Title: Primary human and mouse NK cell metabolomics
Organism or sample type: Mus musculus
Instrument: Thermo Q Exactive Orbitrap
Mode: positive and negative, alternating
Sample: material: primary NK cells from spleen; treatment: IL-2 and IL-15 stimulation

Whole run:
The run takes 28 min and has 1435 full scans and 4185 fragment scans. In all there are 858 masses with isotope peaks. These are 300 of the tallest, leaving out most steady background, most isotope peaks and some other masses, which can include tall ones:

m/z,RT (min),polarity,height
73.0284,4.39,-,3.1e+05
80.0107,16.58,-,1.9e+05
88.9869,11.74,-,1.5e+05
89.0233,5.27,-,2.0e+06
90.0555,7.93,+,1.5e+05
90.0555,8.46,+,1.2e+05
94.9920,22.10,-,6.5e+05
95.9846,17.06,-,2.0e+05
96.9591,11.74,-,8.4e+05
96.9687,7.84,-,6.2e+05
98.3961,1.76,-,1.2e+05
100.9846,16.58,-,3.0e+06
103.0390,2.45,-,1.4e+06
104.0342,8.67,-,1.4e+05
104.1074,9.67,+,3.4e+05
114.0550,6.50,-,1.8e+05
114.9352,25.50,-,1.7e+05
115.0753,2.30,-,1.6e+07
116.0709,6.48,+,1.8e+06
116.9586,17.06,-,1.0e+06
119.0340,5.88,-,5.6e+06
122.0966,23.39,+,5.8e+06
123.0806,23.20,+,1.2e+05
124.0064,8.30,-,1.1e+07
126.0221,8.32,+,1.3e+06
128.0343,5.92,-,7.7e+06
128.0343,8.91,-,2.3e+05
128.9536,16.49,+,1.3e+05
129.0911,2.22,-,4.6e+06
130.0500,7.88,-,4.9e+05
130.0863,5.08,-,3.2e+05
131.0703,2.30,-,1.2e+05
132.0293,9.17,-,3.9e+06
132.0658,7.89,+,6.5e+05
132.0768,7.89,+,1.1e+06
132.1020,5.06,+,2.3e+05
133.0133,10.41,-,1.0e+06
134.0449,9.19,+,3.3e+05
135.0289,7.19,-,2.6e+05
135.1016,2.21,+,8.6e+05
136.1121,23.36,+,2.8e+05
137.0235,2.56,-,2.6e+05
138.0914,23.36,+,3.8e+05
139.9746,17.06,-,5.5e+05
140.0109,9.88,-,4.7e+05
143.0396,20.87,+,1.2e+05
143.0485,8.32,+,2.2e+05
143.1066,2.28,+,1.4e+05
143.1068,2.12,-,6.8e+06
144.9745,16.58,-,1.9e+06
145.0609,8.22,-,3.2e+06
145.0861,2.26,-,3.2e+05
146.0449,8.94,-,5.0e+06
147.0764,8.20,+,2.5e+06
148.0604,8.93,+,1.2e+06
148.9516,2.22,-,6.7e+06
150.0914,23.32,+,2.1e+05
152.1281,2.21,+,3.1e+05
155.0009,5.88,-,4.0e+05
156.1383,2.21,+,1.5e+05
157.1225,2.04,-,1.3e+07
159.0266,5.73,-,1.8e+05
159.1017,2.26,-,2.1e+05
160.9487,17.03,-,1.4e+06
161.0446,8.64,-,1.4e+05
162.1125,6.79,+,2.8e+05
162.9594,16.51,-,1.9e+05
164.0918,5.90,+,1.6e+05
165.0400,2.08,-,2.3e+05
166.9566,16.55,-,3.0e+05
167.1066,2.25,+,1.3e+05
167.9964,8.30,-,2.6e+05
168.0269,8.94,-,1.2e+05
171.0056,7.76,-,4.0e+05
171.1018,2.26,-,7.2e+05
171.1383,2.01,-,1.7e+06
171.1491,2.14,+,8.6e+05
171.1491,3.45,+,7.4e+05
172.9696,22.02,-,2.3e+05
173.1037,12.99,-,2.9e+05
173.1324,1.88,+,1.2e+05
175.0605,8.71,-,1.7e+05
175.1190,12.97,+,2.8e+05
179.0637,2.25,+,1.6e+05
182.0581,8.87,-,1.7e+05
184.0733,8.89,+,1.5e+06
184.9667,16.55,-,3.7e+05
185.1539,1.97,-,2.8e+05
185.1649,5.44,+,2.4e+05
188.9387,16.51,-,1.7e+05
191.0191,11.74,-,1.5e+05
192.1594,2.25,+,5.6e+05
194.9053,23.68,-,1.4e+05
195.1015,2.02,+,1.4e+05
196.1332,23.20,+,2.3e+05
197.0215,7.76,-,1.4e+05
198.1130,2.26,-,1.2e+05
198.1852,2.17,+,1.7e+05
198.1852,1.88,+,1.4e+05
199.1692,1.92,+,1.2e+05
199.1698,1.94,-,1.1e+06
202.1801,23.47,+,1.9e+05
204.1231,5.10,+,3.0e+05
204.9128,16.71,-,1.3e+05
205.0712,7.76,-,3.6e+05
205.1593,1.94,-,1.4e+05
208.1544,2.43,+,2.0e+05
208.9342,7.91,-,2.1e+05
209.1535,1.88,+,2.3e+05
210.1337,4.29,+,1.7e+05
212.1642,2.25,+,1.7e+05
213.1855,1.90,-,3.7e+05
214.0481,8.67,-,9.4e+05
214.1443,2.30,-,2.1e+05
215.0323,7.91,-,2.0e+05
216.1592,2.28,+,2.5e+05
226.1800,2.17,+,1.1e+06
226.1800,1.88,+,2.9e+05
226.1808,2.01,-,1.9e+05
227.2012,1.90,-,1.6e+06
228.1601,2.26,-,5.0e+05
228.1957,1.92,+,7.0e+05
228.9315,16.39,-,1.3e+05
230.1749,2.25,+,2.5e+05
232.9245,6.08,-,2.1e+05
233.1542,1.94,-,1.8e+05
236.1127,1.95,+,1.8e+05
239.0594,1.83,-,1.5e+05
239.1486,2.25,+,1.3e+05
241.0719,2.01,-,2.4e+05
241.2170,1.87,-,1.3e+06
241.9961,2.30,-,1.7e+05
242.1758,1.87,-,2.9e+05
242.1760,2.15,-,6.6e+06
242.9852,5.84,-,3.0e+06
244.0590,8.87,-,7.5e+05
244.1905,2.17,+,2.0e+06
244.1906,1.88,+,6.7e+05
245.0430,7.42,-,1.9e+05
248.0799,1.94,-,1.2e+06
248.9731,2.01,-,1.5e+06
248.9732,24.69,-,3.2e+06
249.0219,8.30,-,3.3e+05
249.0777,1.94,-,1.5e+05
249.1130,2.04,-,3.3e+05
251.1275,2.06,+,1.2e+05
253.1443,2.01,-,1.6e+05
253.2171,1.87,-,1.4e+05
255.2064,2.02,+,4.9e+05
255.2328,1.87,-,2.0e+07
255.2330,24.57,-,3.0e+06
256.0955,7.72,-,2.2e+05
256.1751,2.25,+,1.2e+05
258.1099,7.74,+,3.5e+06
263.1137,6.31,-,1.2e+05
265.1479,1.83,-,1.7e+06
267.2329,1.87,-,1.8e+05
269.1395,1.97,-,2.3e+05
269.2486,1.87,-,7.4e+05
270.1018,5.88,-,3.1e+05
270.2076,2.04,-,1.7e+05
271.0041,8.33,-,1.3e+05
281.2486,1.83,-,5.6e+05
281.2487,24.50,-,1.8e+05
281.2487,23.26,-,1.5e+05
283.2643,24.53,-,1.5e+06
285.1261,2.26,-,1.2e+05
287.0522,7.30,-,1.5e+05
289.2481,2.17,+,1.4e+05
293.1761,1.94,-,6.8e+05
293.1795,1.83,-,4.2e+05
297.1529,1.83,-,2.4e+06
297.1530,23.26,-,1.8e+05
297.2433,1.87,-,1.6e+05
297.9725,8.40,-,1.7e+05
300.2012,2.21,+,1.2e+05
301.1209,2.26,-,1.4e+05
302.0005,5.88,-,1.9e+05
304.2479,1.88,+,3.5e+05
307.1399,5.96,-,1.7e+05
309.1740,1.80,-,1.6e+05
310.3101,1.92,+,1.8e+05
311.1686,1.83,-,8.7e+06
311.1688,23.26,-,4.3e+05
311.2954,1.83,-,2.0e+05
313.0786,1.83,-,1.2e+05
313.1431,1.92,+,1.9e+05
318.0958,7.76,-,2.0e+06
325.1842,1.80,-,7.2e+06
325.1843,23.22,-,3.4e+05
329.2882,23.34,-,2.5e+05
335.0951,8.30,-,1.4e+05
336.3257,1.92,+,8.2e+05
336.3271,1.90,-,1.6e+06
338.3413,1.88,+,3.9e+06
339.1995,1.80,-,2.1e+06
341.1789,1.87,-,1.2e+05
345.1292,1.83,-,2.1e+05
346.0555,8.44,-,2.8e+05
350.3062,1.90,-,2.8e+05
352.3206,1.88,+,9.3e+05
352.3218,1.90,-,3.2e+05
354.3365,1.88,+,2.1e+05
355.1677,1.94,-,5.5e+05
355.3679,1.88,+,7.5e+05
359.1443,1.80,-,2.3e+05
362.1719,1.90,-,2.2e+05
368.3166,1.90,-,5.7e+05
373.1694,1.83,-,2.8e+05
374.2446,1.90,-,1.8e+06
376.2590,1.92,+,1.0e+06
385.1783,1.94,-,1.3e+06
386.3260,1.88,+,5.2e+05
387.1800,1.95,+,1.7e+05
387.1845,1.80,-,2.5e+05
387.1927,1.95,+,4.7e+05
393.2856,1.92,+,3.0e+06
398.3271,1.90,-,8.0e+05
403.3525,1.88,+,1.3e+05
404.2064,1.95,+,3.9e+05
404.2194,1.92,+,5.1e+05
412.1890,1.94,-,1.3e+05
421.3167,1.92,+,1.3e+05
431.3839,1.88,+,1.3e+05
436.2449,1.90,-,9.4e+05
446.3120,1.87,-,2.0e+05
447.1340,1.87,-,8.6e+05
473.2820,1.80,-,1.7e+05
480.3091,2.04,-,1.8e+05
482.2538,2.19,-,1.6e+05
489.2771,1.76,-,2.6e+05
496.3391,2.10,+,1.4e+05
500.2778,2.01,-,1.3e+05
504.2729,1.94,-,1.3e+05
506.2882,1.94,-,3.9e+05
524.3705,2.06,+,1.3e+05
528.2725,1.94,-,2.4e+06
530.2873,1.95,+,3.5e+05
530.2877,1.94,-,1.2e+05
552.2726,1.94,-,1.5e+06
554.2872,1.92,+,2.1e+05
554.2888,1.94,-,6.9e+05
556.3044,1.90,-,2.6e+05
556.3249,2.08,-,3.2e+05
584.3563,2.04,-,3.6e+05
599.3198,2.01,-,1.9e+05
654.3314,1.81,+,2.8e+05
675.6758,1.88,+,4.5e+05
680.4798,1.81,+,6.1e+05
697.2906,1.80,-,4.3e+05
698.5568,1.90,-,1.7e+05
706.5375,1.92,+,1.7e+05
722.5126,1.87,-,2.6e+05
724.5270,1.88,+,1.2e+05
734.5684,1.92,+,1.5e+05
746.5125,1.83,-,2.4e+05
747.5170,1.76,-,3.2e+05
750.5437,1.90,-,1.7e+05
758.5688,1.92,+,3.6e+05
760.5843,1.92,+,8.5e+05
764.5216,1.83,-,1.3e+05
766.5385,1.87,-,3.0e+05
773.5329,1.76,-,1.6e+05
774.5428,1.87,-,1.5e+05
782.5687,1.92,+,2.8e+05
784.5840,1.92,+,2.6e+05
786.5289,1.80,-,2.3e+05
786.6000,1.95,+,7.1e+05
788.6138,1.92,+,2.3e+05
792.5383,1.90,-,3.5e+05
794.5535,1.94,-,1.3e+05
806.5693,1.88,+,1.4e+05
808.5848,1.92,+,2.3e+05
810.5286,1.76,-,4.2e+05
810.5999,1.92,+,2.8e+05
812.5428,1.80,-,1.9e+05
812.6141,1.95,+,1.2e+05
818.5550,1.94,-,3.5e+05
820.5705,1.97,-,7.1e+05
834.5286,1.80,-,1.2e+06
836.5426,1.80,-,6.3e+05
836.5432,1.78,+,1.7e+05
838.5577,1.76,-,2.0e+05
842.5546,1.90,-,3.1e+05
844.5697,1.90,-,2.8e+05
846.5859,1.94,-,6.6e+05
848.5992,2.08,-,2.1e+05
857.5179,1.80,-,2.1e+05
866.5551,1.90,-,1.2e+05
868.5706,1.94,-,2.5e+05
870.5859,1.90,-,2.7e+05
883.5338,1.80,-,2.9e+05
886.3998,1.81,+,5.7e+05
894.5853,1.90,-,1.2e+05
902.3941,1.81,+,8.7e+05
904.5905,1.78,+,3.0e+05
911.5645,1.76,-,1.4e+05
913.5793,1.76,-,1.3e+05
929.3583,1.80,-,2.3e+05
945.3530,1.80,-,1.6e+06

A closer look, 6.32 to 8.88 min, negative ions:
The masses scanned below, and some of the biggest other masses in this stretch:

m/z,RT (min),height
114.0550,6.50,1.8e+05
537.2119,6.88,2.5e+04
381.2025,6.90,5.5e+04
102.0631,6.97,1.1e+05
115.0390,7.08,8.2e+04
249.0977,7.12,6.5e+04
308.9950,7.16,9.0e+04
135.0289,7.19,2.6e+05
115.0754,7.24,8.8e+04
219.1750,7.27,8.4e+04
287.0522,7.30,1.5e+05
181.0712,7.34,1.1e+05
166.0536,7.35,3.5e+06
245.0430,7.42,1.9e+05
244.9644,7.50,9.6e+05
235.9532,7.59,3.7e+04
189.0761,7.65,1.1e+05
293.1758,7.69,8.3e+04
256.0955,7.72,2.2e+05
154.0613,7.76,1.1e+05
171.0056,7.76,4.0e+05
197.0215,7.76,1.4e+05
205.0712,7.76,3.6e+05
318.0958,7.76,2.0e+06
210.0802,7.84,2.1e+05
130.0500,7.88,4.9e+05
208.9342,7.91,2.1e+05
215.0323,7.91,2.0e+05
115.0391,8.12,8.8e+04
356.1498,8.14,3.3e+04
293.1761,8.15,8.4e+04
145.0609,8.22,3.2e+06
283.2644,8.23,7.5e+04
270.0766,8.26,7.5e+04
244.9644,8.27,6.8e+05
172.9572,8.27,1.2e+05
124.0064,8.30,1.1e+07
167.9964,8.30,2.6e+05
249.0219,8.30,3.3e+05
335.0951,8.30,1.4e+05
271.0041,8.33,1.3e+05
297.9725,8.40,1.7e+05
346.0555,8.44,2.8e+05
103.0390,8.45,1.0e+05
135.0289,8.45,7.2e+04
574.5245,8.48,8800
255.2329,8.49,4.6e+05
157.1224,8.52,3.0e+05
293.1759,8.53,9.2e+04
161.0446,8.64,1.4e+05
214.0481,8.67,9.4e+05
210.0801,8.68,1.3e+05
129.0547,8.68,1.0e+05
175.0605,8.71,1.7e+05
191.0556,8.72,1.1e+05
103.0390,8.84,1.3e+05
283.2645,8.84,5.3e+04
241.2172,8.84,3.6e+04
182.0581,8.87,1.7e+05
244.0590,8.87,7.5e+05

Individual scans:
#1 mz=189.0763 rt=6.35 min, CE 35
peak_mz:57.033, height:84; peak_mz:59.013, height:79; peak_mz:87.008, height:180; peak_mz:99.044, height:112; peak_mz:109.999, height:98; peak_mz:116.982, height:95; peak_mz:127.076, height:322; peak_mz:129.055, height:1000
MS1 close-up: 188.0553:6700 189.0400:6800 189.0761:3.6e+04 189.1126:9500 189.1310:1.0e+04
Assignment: The ion is C8H13O5-. A better scan would help confirm this. Estimated probability 0.91.
Peak assignments:
  m/z 57.033 C3H5O-
  m/z 59.013 C2H3O2-
  m/z 87.008 C3H3O3-
  m/z 99.044 C5H7O2-
  m/z 116.982 C3HO5-
  m/z 127.076 C7H11O2-
  m/z 129.055 C6H9O3-

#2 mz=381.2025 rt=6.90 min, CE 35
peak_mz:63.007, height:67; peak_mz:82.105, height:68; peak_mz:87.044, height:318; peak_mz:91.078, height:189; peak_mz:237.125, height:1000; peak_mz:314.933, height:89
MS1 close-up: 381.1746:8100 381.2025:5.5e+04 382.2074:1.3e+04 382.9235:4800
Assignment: Low-mass fragments fit 91.078 C4H11O2-, 87.044 C4H7O2-. Ranked ion formulas (unconfirmed): C19H29N2O6-, score 0.37.

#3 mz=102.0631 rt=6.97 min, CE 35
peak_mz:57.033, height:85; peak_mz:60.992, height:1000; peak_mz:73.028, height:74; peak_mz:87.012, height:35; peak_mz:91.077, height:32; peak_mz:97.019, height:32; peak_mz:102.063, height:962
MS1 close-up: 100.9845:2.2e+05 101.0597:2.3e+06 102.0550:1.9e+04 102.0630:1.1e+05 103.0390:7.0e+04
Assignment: Not annotated.

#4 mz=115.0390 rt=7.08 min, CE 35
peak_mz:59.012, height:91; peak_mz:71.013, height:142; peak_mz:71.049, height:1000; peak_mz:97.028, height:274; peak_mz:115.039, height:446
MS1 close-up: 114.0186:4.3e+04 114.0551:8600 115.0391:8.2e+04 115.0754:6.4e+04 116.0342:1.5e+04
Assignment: Likely formula C5H8O3 ([M-H]-, ion C5H7O3-). Estimated probability 0.85.
Possible structures for C5H8O3 [M-H]- (probability):
  5-oxopentanoate, O=CCCCC(=O)O, p=18%
  Levulinic acid, CC(=O)CCC(=O)O, p=7%
  4-hydroxypent-2-enoic acid, CC(O)C=CC(=O)O, p=6%
  2-Methylacetoacetic acid, CC(=O)C(C)C(=O)O, p=4%
  5-hydroxypent-4-enoic acid, O=C(O)CCC=CO (in silico), p=3%
  not listed, p=62%
Peak assignments:
  m/z 59.012 C2H3O2-
  m/z 71.013 C3H3O2-
  m/z 71.049 C4H7O-
  m/z 97.028 C5H5O2-
  m/z 115.039 precursor

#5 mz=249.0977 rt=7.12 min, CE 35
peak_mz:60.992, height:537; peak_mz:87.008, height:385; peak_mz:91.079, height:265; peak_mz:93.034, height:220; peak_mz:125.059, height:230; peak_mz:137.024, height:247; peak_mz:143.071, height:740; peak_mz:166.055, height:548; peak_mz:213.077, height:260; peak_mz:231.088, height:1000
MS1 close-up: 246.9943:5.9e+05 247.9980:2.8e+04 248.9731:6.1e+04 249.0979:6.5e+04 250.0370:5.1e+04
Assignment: Best ion formula, uncertain: C10H17O7-. Another ion of the same compound would help confirm this. Estimated probability 0.87. The spectrum may be mixed.
Peak assignments:
  m/z 60.992 CHO3-
  m/z 87.008 C3H3O3-
  m/z 93.034 C6H5O-
  m/z 125.059 C7H9O2-
  m/z 137.024 C7H5O3-
  m/z 143.071 C7H11O3-
  m/z 213.077 C10H13O5-
  m/z 231.088 C10H15O6-

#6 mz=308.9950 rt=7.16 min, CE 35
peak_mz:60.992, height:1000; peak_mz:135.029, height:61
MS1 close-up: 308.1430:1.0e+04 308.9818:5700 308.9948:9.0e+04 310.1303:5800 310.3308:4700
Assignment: Ranked ion formulas (unconfirmed): C9H9O10S-, score 0.12.

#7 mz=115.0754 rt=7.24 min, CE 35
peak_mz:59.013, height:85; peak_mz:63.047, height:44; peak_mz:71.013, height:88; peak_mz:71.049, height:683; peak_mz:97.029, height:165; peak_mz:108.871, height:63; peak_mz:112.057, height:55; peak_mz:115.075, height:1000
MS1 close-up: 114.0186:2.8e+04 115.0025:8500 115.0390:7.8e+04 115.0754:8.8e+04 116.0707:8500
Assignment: Ranked ion formulas (unconfirmed): C6H11O2-, score 0.66. The first would be C6H12O2 as [M-H]-. Under C6H11O2-: assigned product ions: 71.049 C4H7O-, 71.013 C3H3O2-, 63.047 C2H7O2-, 59.013 C2H3O2-. The spectrum may be mixed.

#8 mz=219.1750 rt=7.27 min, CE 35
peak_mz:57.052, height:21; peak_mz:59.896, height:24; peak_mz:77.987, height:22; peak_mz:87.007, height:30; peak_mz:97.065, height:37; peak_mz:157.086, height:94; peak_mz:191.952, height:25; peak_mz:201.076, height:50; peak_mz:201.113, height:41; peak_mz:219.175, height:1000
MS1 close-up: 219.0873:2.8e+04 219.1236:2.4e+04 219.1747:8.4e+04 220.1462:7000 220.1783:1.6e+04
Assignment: No confident match or formula.

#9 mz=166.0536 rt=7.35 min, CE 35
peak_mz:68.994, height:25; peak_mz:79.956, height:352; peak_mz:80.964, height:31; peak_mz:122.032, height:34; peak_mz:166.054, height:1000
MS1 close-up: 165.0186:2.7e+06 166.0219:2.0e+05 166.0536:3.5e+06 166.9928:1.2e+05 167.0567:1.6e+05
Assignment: Ranked ion formulas (unconfirmed): C5H12NO3S-, score 0.61. The first would be C5H13NO3S as [M-H]-.

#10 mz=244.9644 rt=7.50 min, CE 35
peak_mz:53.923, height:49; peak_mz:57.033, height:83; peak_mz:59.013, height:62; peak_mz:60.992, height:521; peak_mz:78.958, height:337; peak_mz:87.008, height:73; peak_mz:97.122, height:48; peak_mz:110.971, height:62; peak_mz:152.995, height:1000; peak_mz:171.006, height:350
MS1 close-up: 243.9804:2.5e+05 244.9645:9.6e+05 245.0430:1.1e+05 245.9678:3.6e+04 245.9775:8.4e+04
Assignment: Unassigned.

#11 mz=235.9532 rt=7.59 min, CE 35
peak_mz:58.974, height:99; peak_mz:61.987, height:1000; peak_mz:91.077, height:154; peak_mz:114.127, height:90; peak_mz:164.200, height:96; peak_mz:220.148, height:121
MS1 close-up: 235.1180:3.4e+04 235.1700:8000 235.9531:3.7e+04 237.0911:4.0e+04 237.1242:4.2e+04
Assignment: Ranked ion formulas (unconfirmed): C7H4Cl2NO4-, score 0.11.

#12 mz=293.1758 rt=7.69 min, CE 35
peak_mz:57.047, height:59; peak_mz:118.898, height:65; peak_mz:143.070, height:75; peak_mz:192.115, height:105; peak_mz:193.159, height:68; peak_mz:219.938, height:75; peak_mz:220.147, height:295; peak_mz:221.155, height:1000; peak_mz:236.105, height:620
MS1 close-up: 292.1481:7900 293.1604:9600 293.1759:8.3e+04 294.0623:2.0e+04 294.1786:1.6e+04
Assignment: [M-H]- of C17H26O4; a weak lead is CC(C)(C)C1=CC(O)(CCC(=O)O)C=C(C(C)(C)C)C1=O or something close to it. Estimated probability 0.51.
Possible structures for C17H26O4 [M-H]- (probability):
  CC(C)(C)C1=CC(O)(CCC(=O)O)C=C(C(C)(C)C)C1=O, p=34%
  2-(3,5-ditert-butyl-4-hydroxyphenoxy)propanoic acid, CC(Oc1cc(C(C)(C)C)c(O)c(C(C)(C)C)c1)C(=O)O, p=10%
  not listed, p=56%
Peak assignments:
  m/z 193.159 C13H21O-
  m/z 221.155 C14H21O2-

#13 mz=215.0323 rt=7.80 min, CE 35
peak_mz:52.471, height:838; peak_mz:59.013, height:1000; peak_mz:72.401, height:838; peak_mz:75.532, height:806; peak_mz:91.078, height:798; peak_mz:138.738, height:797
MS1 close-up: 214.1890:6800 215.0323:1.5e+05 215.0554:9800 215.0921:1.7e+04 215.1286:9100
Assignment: Best ion formula, uncertain: C5H12O7P-. Another ion of the same compound would help confirm this. Much of the strong signal is not assigned to this ion.

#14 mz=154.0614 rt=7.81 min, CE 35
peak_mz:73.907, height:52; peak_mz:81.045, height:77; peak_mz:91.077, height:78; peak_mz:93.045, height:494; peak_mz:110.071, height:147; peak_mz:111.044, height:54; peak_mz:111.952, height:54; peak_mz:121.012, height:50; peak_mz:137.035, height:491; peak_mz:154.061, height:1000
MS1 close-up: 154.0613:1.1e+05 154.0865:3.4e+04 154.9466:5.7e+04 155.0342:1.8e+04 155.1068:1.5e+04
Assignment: [M-H]- of C6H9N3O2, probably histidine, NC(Cc1c[nH]cn1)C(=O)O. Estimated probability 0.75. Class: Carboxylic acids and derivatives.
Possible structures for C6H9N3O2 [M-H]- (probability):
  histidine, NC(Cc1c[nH]cn1)C(=O)O, p=75%
  NC(Cc1cn2n1C2)C(=O)O, p=10%
  not listed, p=15%
Peak assignments:
  m/z 81.045 C4H5N2-
  m/z 93.045 C5H5N2-
  m/z 110.071 C5H8N3-
  m/z 137.035 C6H5N2O2-
  m/z 154.061 precursor

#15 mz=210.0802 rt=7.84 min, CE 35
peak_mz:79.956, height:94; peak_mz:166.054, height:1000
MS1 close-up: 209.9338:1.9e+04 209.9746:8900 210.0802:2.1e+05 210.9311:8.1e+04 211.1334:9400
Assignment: Ranked ion formulas (unconfirmed): C7H16NO4S-, score 0.66. The first would be C7H17NO4S as [M-H]-.

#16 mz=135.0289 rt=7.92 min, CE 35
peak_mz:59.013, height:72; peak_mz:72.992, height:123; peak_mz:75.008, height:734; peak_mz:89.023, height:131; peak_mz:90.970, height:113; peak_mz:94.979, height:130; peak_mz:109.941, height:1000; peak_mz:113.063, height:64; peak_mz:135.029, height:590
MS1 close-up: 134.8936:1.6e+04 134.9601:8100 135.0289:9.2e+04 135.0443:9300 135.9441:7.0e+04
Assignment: Mass differences fit CH2O2 to 89.023, C2H4O2 to 75.008. Low-mass fragments fit 89.023 C3H5O3-, 75.008 C2H3O3-, 72.992 C2HO3-, 59.013 C2H3O2-.

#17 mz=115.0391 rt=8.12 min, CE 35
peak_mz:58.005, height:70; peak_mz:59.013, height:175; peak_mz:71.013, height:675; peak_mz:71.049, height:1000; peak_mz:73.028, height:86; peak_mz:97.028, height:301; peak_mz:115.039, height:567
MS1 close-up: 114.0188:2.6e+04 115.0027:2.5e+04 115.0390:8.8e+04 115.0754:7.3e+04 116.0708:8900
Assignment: Best ion formula, uncertain: C5H7O3-. Another ion of the same compound would help confirm this. Estimated probability 0.60. The spectrum may be mixed.
Peak assignments:
  m/z 59.013 C2H3O2-
  m/z 71.013 C3H3O2-
  m/z 71.049 C4H7O-
  m/z 73.028 C3H5O2-
  m/z 97.028 C5H5O2-
  m/z 115.039 precursor

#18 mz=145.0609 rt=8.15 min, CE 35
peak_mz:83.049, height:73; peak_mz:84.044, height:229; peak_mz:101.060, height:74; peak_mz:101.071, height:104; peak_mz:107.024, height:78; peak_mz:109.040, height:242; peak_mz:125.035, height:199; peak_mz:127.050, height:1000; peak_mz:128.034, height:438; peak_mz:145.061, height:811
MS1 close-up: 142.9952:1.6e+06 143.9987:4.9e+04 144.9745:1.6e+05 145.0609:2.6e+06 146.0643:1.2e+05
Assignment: [M-H]- of C5H10N2O3; best candidate, uncertain: Glutamine, NC(=O)CCC(N)C(=O)O. Estimated probability 0.55. Class: Carboxylic acids and derivatives.
Possible structures for C5H10N2O3 [M-H]- (probability):
  Glutamine, NC(=O)CCC(N)C(=O)O, p=55%
  not listed, p=45%
Peak assignments:
  m/z 84.044 C4H6NO-
  m/z 101.071 C4H9N2O-
  m/z 109.040 C5H5N2O-
  m/z 127.050 C5H7N2O2-
  m/z 128.034 C5H6NO3-
  m/z 145.061 precursor

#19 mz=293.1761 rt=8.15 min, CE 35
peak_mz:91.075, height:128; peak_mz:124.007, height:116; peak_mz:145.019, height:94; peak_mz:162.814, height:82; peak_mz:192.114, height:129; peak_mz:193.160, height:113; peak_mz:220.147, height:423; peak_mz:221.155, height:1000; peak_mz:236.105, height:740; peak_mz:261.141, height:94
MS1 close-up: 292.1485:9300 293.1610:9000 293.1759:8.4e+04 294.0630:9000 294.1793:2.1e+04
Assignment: [M-H]- of C17H26O4; a weak lead is CC(C)(C)C1=CC(O)(CCC(=O)O)C=C(C(C)(C)C)C1=O or something close to it. Estimated probability 0.50.
Possible structures for C17H26O4 [M-H]- (probability):
  CC(C)(C)C1=CC(O)(CCC(=O)O)C=C(C(C)(C)C)C1=O, p=33%
  2-(3,5-ditert-butyl-4-hydroxyphenoxy)propanoic acid, CC(Oc1cc(C(C)(C)C)c(O)c(C(C)(C)C)c1)C(=O)O, p=10%
  not listed, p=57%
Peak assignments:
  m/z 91.075 C4H11O2-
  m/z 193.160 C13H21O-
  m/z 221.155 C14H21O2-

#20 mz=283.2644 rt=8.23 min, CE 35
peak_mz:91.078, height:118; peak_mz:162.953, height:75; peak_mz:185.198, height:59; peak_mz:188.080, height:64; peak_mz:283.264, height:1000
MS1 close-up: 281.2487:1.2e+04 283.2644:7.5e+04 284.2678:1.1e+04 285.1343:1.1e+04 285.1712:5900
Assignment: Best ion formula, uncertain: C18H35O2-.

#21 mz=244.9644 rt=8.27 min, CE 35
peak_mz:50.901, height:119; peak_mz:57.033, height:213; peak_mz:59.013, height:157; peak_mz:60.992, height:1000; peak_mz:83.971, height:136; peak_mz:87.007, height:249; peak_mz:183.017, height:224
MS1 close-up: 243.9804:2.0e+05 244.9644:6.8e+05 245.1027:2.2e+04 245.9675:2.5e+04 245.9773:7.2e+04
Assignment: Ranked ion formulas (unconfirmed): C4H7O8P2-, score 0.23.

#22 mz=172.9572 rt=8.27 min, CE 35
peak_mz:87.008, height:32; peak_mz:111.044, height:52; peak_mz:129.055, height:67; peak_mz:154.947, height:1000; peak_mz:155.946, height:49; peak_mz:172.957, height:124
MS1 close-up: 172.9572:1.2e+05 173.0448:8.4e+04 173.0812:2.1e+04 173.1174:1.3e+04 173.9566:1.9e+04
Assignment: Mass differences fit H2O to 154.947. Ranked ion formulas (unconfirmed): C7H3Cl2O-, score 0.78. The first would be C7H4Cl2O as [M-H]-. The spectrum may be mixed.

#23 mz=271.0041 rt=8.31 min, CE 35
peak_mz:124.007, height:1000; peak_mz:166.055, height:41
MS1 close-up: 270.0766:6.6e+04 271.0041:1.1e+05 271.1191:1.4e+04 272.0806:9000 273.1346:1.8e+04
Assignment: Best ion formula, uncertain: C4H12N2NaO6S2-. Another ion of the same compound would help confirm this. Estimated probability 0.75.
Peak assignments:
  m/z 124.007 C2H6NO3S-

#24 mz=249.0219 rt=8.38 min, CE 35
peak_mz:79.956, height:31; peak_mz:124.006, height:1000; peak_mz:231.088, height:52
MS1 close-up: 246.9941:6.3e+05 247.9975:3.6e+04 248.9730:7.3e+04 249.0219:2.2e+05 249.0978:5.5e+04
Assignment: Best ion formula, uncertain: C4H13N2O6S2-. Estimated probability 0.77.
Peak assignments:
  m/z 124.006 C2H6NO3S-

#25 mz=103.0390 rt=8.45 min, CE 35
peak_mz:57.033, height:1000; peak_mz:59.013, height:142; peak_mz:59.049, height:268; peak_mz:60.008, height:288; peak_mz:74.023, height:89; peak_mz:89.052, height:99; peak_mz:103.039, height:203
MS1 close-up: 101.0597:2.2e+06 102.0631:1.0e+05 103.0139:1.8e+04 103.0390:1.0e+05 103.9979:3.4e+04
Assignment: Mass differences fit CO2 to 59.049, CH2O2 to 57.033. Ranked ion formulas (unconfirmed): C4H7O3-, score 0.72. Under C4H7O3-: fragments: 59.049 C3H7O-, 59.013 C2H3O2-, 57.033 C3H5O-.

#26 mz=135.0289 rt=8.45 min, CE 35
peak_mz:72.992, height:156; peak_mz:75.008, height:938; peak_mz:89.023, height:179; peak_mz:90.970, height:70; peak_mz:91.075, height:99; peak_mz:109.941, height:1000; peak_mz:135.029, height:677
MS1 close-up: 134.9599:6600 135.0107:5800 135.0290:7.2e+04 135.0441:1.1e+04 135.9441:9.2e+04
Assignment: Mass differences fit CH2O2 to 89.023, C2H4O2 to 75.008. Low-mass fragments fit 89.023 C3H5O3-, 75.008 C2H3O3-, 72.992 C2HO3-. Commonly read as 89.023 (lactate), though other structures fit.

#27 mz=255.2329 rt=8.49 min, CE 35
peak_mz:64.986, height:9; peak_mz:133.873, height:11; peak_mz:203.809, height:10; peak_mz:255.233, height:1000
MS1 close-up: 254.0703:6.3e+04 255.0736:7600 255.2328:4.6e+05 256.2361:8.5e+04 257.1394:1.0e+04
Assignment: Best ion formula, uncertain: C16H31O2-.

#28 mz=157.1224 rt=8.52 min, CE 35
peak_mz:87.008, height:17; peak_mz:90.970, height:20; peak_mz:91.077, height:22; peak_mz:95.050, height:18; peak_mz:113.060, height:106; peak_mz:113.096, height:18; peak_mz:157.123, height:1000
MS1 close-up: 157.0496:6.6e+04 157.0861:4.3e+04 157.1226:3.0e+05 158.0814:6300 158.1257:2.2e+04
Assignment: Ranked ion formulas (unconfirmed): C9H17O2-, score 0.68. The first would be C9H18O2 as [M-H]-. Under C9H17O2-: peaks explained: 113.096 C7H13O-, 113.060 C6H9O2-, 95.050 C6H7O-, 91.077 C4H11O2-.

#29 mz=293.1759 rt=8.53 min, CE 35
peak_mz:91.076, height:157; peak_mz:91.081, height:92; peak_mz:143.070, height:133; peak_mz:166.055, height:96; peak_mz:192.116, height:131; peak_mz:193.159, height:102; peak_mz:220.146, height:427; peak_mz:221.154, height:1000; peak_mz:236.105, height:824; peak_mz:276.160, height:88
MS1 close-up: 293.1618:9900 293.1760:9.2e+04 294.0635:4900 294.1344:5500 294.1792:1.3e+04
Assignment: [M-H]- of C17H26O4; a weak lead is CC(C)(C)C1=CC(O)(CCC(=O)O)C=C(C(C)(C)C)C1=O or something close to it. Estimated probability 0.50.
Possible structures for C17H26O4 [M-H]- (probability):
  CC(C)(C)C1=CC(O)(CCC(=O)O)C=C(C(C)(C)C)C1=O, p=33%
  2-(3,5-ditert-butyl-4-hydroxyphenoxy)propanoic acid, CC(Oc1cc(C(C)(C)C)c(O)c(C(C)(C)C)c1)C(=O)O, p=10%
  not listed, p=57%
Peak assignments:
  m/z 91.076 C4H11O2-
  m/z 143.070 C7H11O3-
  m/z 193.159 C13H21O-
  m/z 221.154 C14H21O2-

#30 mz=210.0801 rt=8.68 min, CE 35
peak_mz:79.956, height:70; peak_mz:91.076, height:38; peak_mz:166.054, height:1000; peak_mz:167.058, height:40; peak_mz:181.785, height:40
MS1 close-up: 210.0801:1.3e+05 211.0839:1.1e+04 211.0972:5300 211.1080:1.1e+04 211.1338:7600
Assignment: Ranked ion formulas (unconfirmed): C7H16NO4S-, score 0.54. The first would be C7H17NO4S as [M-H]-.

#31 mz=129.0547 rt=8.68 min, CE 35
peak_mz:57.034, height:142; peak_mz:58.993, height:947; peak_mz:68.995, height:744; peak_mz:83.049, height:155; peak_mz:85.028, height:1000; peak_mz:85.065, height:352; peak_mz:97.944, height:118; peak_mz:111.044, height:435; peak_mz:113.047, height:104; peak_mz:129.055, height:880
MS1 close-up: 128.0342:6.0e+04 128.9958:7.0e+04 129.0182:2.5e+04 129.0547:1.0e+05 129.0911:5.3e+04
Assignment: Best ion formula, uncertain: C6H9O3-. Estimated probability 0.77. The spectrum may be mixed.
Peak assignments:
  m/z 57.034 C3H5O-
  m/z 83.049 C5H7O-
  m/z 85.028 C4H5O2-
  m/z 85.065 C5H9O-
  m/z 111.044 C6H7O2-
  m/z 129.055 precursor

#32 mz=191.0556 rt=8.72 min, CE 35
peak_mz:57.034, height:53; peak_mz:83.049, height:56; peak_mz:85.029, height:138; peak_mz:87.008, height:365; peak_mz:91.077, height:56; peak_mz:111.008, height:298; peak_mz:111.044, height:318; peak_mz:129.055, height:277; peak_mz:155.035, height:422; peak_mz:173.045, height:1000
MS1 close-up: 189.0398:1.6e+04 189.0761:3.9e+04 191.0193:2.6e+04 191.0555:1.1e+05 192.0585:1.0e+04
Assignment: Best ion formula, uncertain: C7H11O6-. Estimated probability 0.72.
Peak assignments:
  m/z 57.034 C3H5O-
  m/z 83.049 C5H7O-
  m/z 85.029 C4H5O2-
  m/z 87.008 C3H3O3-
  m/z 91.077 C4H11O2-
  m/z 111.008 C5H3O3-
  m/z 111.044 C6H7O2-
  m/z 129.055 C6H9O3-
  m/z 155.035 C7H7O4-
  m/z 173.045 C7H9O5-

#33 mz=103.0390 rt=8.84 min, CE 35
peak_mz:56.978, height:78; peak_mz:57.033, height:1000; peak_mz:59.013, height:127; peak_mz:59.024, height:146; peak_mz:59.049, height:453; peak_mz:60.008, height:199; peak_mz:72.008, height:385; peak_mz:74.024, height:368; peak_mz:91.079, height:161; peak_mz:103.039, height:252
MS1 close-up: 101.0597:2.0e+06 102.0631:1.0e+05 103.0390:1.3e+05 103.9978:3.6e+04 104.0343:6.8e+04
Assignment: Mass differences fit CO2 to 59.049, CH2O2 to 57.033. Low-mass fragments fit 74.024 C2H4NO2-, 72.008 C2H2NO2-, 59.049 C3H7O-, 59.013 C2H3O2-, 57.033 C3H5O-. Commonly read as 74.024 (glycinate), though other structures fit.

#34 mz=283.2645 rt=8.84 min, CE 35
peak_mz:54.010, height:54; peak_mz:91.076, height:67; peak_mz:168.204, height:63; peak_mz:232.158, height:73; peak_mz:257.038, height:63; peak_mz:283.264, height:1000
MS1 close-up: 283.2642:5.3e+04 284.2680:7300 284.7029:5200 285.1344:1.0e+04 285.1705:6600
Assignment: Best ion formula, uncertain: C18H35O2-.

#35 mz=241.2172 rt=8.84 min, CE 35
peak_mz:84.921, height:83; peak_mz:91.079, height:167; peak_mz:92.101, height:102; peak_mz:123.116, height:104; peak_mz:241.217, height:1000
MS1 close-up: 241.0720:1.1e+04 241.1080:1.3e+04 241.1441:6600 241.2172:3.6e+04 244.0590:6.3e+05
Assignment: Best ion formula, uncertain: C15H29O2-.

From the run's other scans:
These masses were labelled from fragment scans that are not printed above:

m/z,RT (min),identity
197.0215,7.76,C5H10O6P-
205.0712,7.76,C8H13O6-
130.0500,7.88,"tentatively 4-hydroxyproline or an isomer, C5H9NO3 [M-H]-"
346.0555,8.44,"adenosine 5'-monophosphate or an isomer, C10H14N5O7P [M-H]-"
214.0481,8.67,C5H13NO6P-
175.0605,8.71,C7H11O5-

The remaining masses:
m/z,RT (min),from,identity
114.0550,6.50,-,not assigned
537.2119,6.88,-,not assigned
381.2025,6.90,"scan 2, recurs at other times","not assigned (perhaps background, or a peak's tail)"
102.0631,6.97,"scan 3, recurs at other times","not assigned (perhaps background, or a peak's tail)"
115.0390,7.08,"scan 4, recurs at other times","probably C5H8O3 [M-H]- (perhaps background, or a peak's tail)"
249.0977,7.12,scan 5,tentatively C10H17O7- (the spectrum may be mixed)
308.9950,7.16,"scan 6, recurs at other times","not assigned (perhaps background, or a peak's tail)"
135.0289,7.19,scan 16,not assigned
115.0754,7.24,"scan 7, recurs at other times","not assigned (perhaps background, or a peak's tail)"
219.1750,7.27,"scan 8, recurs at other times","not assigned (perhaps background, or a peak's tail)"
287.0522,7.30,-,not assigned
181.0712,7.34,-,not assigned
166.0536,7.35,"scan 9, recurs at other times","not assigned (perhaps background, or a peak's tail)"
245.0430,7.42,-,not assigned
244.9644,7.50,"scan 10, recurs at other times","not assigned (perhaps background, or a peak's tail)"
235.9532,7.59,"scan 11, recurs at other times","not assigned (perhaps background, or a peak's tail)"
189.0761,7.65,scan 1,probably C8H13O5-
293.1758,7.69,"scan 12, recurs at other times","tentatively CC(C)(C)C1=CC(O)(CCC(=O)O)C=C(C(C)(C)C)C1=O or an isomer, C17H26O4 [M-H]-, usually a lab contaminant (perhaps background, or a peak's tail)"
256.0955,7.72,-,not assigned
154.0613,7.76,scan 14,"likely histidine, C6H9N3O2 [M-H]-"
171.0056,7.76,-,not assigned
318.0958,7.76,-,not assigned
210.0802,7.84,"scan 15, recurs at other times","not assigned (perhaps background, or a peak's tail)"
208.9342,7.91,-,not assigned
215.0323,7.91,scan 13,tentatively C5H12O7P- (the spectrum may be mixed)
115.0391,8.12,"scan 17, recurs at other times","tentatively C5H7O3- (the spectrum may be mixed) (perhaps background, or a peak's tail)"
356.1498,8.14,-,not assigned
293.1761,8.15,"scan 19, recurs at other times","tentatively CC(C)(C)C1=CC(O)(CCC(=O)O)C=C(C(C)(C)C)C1=O or an isomer, C17H26O4 [M-H]-, usually a lab contaminant (perhaps background, or a peak's tail)"
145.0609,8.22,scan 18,"tentatively Glutamine, C5H10N2O3 [M-H]-"
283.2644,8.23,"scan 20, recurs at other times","tentatively C18H35O2- (perhaps background, or a peak's tail)"
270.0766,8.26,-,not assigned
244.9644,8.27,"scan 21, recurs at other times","not assigned (perhaps background, or a peak's tail)"
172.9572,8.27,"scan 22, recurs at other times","not assigned (perhaps background, or a peak's tail)"
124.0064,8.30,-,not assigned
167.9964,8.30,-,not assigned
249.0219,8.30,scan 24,tentatively C4H13N2O6S2-
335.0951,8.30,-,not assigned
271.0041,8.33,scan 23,tentatively C4H12N2NaO6S2-
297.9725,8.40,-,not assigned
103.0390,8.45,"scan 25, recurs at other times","not assigned (perhaps background, or a peak's tail)"
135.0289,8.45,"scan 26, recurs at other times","not assigned (perhaps background, or a peak's tail)"
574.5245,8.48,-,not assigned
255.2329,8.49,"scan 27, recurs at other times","tentatively C16H31O2- (perhaps background, or a peak's tail)"
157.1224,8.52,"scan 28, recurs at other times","not assigned (perhaps background, or a peak's tail)"
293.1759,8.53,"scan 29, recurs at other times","tentatively CC(C)(C)C1=CC(O)(CCC(=O)O)C=C(C(C)(C)C)C1=O or an isomer, C17H26O4 [M-H]-, usually a lab contaminant (perhaps background, or a peak's tail)"
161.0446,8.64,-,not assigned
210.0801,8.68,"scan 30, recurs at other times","not assigned (perhaps background, or a peak's tail)"
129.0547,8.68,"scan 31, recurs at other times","tentatively C6H9O3- (the spectrum may be mixed) (perhaps background, or a peak's tail)"
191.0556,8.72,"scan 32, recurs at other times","tentatively C7H11O6- (perhaps background, or a peak's tail)"
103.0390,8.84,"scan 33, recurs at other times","not assigned (perhaps background, or a peak's tail)"
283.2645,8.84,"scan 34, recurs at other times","tentatively C18H35O2- (perhaps background, or a peak's tail)"
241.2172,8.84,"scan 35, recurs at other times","tentatively C15H29O2- (perhaps background, or a peak's tail)"
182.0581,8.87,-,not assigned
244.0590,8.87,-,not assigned